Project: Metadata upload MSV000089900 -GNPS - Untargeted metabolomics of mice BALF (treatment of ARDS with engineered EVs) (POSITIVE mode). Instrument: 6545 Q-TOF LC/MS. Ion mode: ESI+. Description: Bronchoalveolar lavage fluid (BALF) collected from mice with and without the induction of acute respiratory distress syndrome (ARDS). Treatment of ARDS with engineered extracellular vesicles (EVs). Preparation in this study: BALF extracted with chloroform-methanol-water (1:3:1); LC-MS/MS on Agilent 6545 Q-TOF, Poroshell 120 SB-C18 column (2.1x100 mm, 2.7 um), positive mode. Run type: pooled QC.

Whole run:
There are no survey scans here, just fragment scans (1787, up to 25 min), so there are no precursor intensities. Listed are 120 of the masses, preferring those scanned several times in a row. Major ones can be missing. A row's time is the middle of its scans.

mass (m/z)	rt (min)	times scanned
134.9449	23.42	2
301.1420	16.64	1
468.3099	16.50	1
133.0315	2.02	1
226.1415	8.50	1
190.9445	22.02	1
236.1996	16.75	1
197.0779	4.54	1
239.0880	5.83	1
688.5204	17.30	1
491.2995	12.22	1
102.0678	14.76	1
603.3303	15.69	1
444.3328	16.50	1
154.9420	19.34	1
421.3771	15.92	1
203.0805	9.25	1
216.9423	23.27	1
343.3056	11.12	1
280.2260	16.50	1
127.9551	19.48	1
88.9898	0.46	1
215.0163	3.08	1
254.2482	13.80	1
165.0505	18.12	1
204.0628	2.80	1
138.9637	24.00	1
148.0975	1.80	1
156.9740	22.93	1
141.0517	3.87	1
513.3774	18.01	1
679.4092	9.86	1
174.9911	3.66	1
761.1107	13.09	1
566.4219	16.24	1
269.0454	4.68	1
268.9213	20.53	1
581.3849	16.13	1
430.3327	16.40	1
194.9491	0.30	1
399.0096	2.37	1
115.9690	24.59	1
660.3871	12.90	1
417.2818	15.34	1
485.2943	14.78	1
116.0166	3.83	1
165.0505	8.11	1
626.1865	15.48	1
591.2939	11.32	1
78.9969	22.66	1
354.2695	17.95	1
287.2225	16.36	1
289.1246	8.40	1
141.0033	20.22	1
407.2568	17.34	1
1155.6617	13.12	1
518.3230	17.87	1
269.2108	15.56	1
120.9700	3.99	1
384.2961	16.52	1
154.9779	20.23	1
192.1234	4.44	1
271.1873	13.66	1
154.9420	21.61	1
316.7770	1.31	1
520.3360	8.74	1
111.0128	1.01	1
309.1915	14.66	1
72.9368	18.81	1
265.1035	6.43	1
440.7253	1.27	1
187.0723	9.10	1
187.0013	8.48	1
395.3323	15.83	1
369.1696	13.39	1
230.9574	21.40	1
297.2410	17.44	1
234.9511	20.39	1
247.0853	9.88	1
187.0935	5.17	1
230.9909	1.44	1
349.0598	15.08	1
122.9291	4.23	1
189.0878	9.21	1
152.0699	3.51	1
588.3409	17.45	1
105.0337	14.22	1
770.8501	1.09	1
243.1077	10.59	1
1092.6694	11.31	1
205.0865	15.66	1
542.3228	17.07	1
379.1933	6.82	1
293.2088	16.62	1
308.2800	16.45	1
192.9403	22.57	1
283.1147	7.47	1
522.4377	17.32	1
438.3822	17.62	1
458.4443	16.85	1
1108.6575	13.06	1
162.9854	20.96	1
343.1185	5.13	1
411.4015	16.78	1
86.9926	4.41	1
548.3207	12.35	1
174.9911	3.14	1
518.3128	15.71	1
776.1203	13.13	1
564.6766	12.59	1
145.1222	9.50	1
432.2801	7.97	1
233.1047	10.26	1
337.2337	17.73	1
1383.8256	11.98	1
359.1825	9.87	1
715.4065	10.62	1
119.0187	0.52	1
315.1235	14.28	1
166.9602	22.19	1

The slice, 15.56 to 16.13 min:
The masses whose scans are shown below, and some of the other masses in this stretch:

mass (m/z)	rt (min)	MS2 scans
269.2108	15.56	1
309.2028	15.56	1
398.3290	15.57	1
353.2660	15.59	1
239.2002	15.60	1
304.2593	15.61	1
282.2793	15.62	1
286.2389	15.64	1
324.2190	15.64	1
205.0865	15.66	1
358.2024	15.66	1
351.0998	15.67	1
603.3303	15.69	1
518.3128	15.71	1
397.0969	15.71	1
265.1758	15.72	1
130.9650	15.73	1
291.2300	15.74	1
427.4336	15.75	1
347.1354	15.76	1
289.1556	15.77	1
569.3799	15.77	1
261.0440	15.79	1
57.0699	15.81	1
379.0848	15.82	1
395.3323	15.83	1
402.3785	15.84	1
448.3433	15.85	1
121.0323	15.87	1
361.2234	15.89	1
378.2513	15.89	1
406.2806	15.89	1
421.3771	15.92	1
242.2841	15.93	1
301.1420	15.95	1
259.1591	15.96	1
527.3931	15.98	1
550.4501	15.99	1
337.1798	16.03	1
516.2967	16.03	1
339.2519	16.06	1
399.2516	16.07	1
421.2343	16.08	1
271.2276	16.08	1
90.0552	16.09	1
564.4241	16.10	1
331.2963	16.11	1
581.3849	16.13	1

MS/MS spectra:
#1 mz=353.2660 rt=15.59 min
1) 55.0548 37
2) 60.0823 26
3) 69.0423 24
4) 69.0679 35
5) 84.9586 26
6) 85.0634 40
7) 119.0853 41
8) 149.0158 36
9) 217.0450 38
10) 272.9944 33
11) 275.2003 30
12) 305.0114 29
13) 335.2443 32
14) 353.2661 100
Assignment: Ion formula probably C19H38NaO4+. Another ion of the same compound would help confirm this. Some main peaks are unassigned, so the spectrum may be mixed.

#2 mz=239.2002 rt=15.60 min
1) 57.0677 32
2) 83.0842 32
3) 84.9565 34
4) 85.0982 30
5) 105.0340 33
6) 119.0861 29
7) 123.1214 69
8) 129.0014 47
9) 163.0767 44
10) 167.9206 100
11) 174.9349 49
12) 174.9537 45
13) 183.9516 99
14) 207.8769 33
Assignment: Formula: undetermined. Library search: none.

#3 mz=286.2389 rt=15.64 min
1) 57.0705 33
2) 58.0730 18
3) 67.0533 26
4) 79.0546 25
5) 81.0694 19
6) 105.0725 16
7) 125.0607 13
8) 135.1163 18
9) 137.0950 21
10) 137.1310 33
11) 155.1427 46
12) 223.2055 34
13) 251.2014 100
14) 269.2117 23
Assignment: C16H32NO3+; most likely C16H28O3 as [M+NH4]+. No structure assigned.
Assigned peaks: 57.0705 C4H9+; 67.0533 C5H7+; 79.0546 C6H7+; 81.0694 C6H9+; 125.0607 C7H9O2+; 135.1163 C10H15+; 137.0950 C9H13O+; 137.1310 C10H17+ loss of C6H15NO3; 155.1427 C10H19O+ loss of C6H13NO2; 223.2055 C15H27O+ loss of CH5NO2; 251.2014 C16H27O2+ loss of H2O + NH3; 269.2117 C16H29O3+ loss of NH3

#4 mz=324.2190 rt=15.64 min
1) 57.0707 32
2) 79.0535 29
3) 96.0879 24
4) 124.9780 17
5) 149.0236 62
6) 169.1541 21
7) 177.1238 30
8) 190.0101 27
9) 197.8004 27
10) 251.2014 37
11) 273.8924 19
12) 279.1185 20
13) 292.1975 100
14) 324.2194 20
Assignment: Ion formula probably C18H30NO4+. This scan alone may not settle the call. Some main peaks are unassigned, so the spectrum may be mixed.

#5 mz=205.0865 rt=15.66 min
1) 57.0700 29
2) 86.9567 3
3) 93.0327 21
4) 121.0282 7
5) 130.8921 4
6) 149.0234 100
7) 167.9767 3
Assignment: Composition C12H13O3+; not identified further. Likely class: Benzene and substituted derivatives.
Assigned peaks: 57.0700 C4H9+ loss of C8H4O3; 93.0327 C6H5O+ loss of C6H8O2; 121.0282 C7H5O2+ loss of C5H8O; 149.0234 C8H5O3+ loss of C4H8

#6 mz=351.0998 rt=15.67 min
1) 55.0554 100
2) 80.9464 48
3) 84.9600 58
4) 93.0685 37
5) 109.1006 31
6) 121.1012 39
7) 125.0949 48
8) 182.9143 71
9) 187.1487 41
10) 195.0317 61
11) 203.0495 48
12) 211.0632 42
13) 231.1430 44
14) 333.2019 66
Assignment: Formula: undetermined. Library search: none.

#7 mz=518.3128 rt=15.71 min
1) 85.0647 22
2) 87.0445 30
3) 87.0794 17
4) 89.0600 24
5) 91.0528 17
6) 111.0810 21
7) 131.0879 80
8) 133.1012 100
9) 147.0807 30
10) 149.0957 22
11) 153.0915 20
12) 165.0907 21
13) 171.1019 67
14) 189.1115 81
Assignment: Ion formula probably C29H44NO7+. This scan alone may not settle the call.
Assigned peaks: 85.0647 C5H9O+; 87.0445 C4H7O2+; 87.0794 C5H11O+; 91.0528 C7H7+; 111.0810 C7H11O+; 133.1012 C10H13+; 147.0807 C10H11O+; 149.0957 C10H13O+; 153.0915 C9H13O2+; 165.0907 C10H13O2+; 171.1019 C9H15O3+; 189.1115 C9H17O4+

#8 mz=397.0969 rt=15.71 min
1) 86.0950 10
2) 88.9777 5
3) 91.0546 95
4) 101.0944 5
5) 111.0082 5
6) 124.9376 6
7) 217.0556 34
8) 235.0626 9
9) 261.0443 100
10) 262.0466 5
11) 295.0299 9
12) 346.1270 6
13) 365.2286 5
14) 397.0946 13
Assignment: Formula: undetermined. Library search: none.

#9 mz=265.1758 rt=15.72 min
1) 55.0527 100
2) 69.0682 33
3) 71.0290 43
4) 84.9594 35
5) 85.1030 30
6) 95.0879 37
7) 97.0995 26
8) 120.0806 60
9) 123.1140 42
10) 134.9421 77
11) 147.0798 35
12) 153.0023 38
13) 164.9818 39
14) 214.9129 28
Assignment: Formula: undetermined. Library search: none.

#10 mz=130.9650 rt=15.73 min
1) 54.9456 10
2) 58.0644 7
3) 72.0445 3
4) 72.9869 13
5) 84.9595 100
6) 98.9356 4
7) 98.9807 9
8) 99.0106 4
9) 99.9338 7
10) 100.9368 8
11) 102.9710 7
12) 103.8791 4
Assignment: Reads as inorganic or metal-containing ion.

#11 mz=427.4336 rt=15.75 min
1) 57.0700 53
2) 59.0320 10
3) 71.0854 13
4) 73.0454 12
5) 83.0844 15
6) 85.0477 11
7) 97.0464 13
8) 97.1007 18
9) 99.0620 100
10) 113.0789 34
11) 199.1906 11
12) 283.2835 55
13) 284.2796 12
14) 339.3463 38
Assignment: Formula: undetermined. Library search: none.

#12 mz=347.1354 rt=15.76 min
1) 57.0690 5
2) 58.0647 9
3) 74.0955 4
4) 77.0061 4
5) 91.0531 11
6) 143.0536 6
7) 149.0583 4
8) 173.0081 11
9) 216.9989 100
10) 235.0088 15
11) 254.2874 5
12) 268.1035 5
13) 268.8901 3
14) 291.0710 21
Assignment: Mass differences fit C4H8 to 291.0710. Formula: undetermined. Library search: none.

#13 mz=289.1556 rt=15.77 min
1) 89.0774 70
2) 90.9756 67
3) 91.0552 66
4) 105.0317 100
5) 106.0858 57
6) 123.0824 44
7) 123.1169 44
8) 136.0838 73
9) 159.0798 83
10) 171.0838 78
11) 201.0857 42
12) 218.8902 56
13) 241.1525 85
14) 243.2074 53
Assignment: Composition C12H27NaO4P+; not identified further. Another ion of the same compound would help confirm this. Some main peaks are unassigned, so the spectrum may be mixed.

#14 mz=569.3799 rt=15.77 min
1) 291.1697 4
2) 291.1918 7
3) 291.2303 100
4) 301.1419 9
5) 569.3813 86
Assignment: Ranked ion formulas (unconfirmed): C30H53N2O8+ 0.12. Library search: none.

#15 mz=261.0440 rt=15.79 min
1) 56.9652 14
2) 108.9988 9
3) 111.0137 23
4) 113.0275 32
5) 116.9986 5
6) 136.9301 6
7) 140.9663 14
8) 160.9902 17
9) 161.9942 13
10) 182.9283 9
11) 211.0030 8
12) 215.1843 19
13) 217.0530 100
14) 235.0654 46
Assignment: Likely calcium adduct ion: CaC12H13O4+. This scan alone may not settle the call.

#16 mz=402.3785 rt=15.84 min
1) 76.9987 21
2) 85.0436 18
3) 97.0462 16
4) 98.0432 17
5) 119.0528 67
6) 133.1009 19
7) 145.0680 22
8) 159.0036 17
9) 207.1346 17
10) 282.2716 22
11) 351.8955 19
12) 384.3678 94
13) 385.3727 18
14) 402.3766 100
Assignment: Mass differences fit H2O to 384.3678. Formula: undetermined. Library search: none.

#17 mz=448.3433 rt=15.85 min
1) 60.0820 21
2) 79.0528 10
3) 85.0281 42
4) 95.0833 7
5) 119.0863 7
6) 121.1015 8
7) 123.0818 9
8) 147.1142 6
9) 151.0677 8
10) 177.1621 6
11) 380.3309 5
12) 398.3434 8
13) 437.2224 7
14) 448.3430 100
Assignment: Composition C27H46NO4+; not identified further.
Assigned peaks: 60.0820 C3H10N+; 79.0528 C6H7+; 85.0281 C4H5O2+; 119.0863 C9H11+; 121.1015 C9H13+; 177.1621 C13H21+; 448.3430 C27H46NO4+ precursor

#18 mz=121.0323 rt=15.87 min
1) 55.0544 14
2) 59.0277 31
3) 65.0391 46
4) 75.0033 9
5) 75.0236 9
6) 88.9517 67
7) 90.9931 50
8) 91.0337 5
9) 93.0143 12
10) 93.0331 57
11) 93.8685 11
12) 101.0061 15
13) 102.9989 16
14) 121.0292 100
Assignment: Formula: undetermined. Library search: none.

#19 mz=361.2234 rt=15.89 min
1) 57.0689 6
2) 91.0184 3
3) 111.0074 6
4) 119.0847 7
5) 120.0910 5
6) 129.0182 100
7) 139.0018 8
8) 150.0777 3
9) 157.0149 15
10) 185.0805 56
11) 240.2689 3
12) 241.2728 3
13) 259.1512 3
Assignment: [M+H]+ of C18H32O7, probably Tributyl citrate, CCCCOC(=O)CC(O)(CC(=O)OCCCC)C(=O)OCCCC. Likely class: Carboxylic acids and derivatives.
Assigned peaks: 57.0689 C4H9+ (*CCCC); 111.0074 C5H3O3+; 119.0847 C9H11+; 129.0182 C5H5O4+; 185.0805 C9H13O4+ loss of C9H20O3
Possible structures for C18H32O7 [M+H]+ (probability): Tributyl citrate, CCCCOC(=O)CC(O)(CC(=O)OCCCC)C(=O)OCCCC, p=0.80; tris(2-methylpropyl) 2-hydroxypropane-1,2,3-tricarboxylate, CC(C)COC(=O)CC(O)(CC(=O)OCC(C)C)C(=O)OCC(C)C, p=0.05; other, p=0.15

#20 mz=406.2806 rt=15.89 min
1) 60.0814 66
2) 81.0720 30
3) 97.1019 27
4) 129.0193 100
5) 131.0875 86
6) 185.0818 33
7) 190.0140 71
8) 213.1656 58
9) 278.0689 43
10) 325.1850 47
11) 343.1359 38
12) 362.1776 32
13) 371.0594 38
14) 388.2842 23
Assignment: Formula: undetermined. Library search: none.

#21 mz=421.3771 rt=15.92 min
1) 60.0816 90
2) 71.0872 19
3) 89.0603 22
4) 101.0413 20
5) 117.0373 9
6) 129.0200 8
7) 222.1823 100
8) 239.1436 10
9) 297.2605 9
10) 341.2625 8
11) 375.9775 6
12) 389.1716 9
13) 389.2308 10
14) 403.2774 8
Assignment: [2M+Na]+ of C12H25NO; a weak lead is Dodecanamide, CCCCCCCCCCCC(N)=O or something close to it. Another ion of the same compound would help confirm this.
Assigned peaks: 60.0816 C3H10N+; 222.1823 C12H25NNaO+ loss of C12H25NO

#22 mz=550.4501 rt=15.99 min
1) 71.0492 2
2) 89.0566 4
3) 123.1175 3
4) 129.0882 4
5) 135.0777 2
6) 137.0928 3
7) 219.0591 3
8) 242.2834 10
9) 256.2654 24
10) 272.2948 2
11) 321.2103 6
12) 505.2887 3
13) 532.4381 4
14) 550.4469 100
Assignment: Mass differences fit H2O to 532.4381. Formula: undetermined. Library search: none.

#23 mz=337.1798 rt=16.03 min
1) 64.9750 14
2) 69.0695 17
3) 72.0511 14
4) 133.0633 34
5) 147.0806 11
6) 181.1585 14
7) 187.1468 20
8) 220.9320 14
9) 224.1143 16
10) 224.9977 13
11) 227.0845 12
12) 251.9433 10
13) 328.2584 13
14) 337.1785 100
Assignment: Ion formula probably C20H26NaO3+. Another ion of the same compound would help confirm this.

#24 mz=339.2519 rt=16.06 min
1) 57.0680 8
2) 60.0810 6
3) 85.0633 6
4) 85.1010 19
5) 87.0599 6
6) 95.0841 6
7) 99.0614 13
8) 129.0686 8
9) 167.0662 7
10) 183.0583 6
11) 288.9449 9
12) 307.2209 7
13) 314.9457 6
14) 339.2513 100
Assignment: Formula: undetermined. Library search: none.

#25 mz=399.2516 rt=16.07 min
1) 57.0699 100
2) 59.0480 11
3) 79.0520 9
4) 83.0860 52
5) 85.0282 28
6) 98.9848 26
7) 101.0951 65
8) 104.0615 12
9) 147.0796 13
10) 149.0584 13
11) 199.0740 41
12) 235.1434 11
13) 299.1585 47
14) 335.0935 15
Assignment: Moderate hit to Tri(butoxyethyl)phosphate, CCCCOCCOP(=O)(OCCOCCCC)OCCOCCCC; C18H39O7P as [M+H]+. The formula is firmer than the structure.
Assigned peaks: 57.0699 C4H9+; 59.0480 C3H7O+; 83.0860 C6H11+; 98.9848 H4O4P+; 101.0951 C6H13O+; 299.1585 C12H28O6P+ loss of C6H12O

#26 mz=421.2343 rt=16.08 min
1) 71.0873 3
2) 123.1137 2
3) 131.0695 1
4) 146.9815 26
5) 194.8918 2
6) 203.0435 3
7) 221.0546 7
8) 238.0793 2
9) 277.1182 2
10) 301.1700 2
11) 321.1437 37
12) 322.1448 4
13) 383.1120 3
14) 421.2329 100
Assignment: Elutes with scan 25, and together they fit one molecule, C18H39O7P, as [M+H]+ there and [M+Na]+ here. Formula C18H39O7P, ion [M+Na]+. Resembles Tri(butoxyethyl)phosphate (C(COCCCC)OP(=O)(OCCOCCCC)OCCOCCCC) but not peak for peak; possibly an isomer.
Assigned peaks: 146.9815 C2H5NaO4P+; 203.0435 C6H13NaO4P+; 221.0546 C6H15NaO5P+; 321.1437 C12H27NaO6P+ loss of C6H12O; 421.2329 C18H39NaO7P+ precursor

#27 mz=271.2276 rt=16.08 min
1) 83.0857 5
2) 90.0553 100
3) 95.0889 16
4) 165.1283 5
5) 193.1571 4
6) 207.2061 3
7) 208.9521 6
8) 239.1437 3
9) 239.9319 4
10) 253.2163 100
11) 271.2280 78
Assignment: Composition C16H31O3+; not identified further. This scan alone may not settle the call.

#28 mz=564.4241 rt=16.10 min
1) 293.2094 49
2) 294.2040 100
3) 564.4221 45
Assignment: Ranked ion formulas (unconfirmed): C33H58NO6+ 0.22. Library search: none.

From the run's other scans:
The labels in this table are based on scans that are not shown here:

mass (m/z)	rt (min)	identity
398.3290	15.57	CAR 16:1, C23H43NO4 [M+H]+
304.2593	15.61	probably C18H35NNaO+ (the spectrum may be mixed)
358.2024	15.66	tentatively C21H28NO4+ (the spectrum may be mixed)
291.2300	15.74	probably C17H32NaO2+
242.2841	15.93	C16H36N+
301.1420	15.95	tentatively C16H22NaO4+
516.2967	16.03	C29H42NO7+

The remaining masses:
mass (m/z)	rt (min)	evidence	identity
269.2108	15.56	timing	probably [M+H]+ of the molecule that gives 286.2389 (C16H28O3)
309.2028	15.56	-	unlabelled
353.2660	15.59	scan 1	tentatively C19H38NaO4+ (the spectrum may be mixed)
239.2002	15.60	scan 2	unlabelled
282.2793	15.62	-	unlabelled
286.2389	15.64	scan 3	probably C16H28O3 [M+NH4]+
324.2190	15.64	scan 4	tentatively C18H30NO4+ (the spectrum may be mixed)
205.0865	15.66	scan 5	C12H13O3+
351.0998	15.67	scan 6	unlabelled
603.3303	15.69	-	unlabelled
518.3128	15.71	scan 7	tentatively C29H44NO7+
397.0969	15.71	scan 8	unlabelled
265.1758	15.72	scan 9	unlabelled
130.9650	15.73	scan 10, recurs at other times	probably an inorganic or metal-containing ion (perhaps background, or a peak's tail)
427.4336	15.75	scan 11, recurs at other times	unlabelled (perhaps background, or a peak's tail)
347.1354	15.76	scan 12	unlabelled
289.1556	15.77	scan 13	probably C12H27NaO4P+ (the spectrum may be mixed)
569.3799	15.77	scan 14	unlabelled
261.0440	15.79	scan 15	probably a calcium adduct ion
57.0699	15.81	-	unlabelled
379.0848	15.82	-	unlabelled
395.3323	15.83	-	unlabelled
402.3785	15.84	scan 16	unlabelled
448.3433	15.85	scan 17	C27H46NO4+
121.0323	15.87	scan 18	unlabelled
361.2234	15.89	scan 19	likely Tributyl citrate, C18H32O7 [M+H]+, usually a lab contaminant
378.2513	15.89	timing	probably [M+NH4]+ of the molecule that gives 361.2234 (likely Tributyl citrate), usually a lab contaminant
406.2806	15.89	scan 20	unlabelled
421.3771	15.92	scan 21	tentatively Dodecanamide or an isomer, C12H25NO [2M+Na]+, usually a lab contaminant
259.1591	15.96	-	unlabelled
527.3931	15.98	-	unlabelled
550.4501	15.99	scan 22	unlabelled
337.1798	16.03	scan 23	tentatively C20H26NaO3+
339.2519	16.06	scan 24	unlabelled
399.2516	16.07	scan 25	tentatively Tri(butoxyethyl)phosphate or an isomer, C18H39O7P [M+H]+, usually a lab contaminant
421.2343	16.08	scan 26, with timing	probably [M+Na]+ of the molecule that gives 399.2516 (tentatively Tri(butoxyethyl)phosphate or an isomer), usually a lab contaminant
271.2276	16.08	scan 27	probably C16H31O3+
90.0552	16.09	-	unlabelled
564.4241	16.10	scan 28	unlabelled
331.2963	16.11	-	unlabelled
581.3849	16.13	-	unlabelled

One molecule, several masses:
- At 15.64 min, 2 masses probably come from one molecule, C16H28O3: 286.2389 [M+NH4]+ and 269.2108 [M+H]+.
- At 15.89 min, 2 masses probably come from one molecule, likely Tributyl citrate (C18H32O7), usually a lab contaminant: 361.2234 [M+H]+ and 378.2513 [M+NH4]+.
- At 16.07 min, 2 masses probably come from one molecule, tentatively Tri(butoxyethyl)phosphate or an isomer (C18H39O7P), usually a lab contaminant: 399.2516 [M+H]+ and 421.2343 [M+Na]+.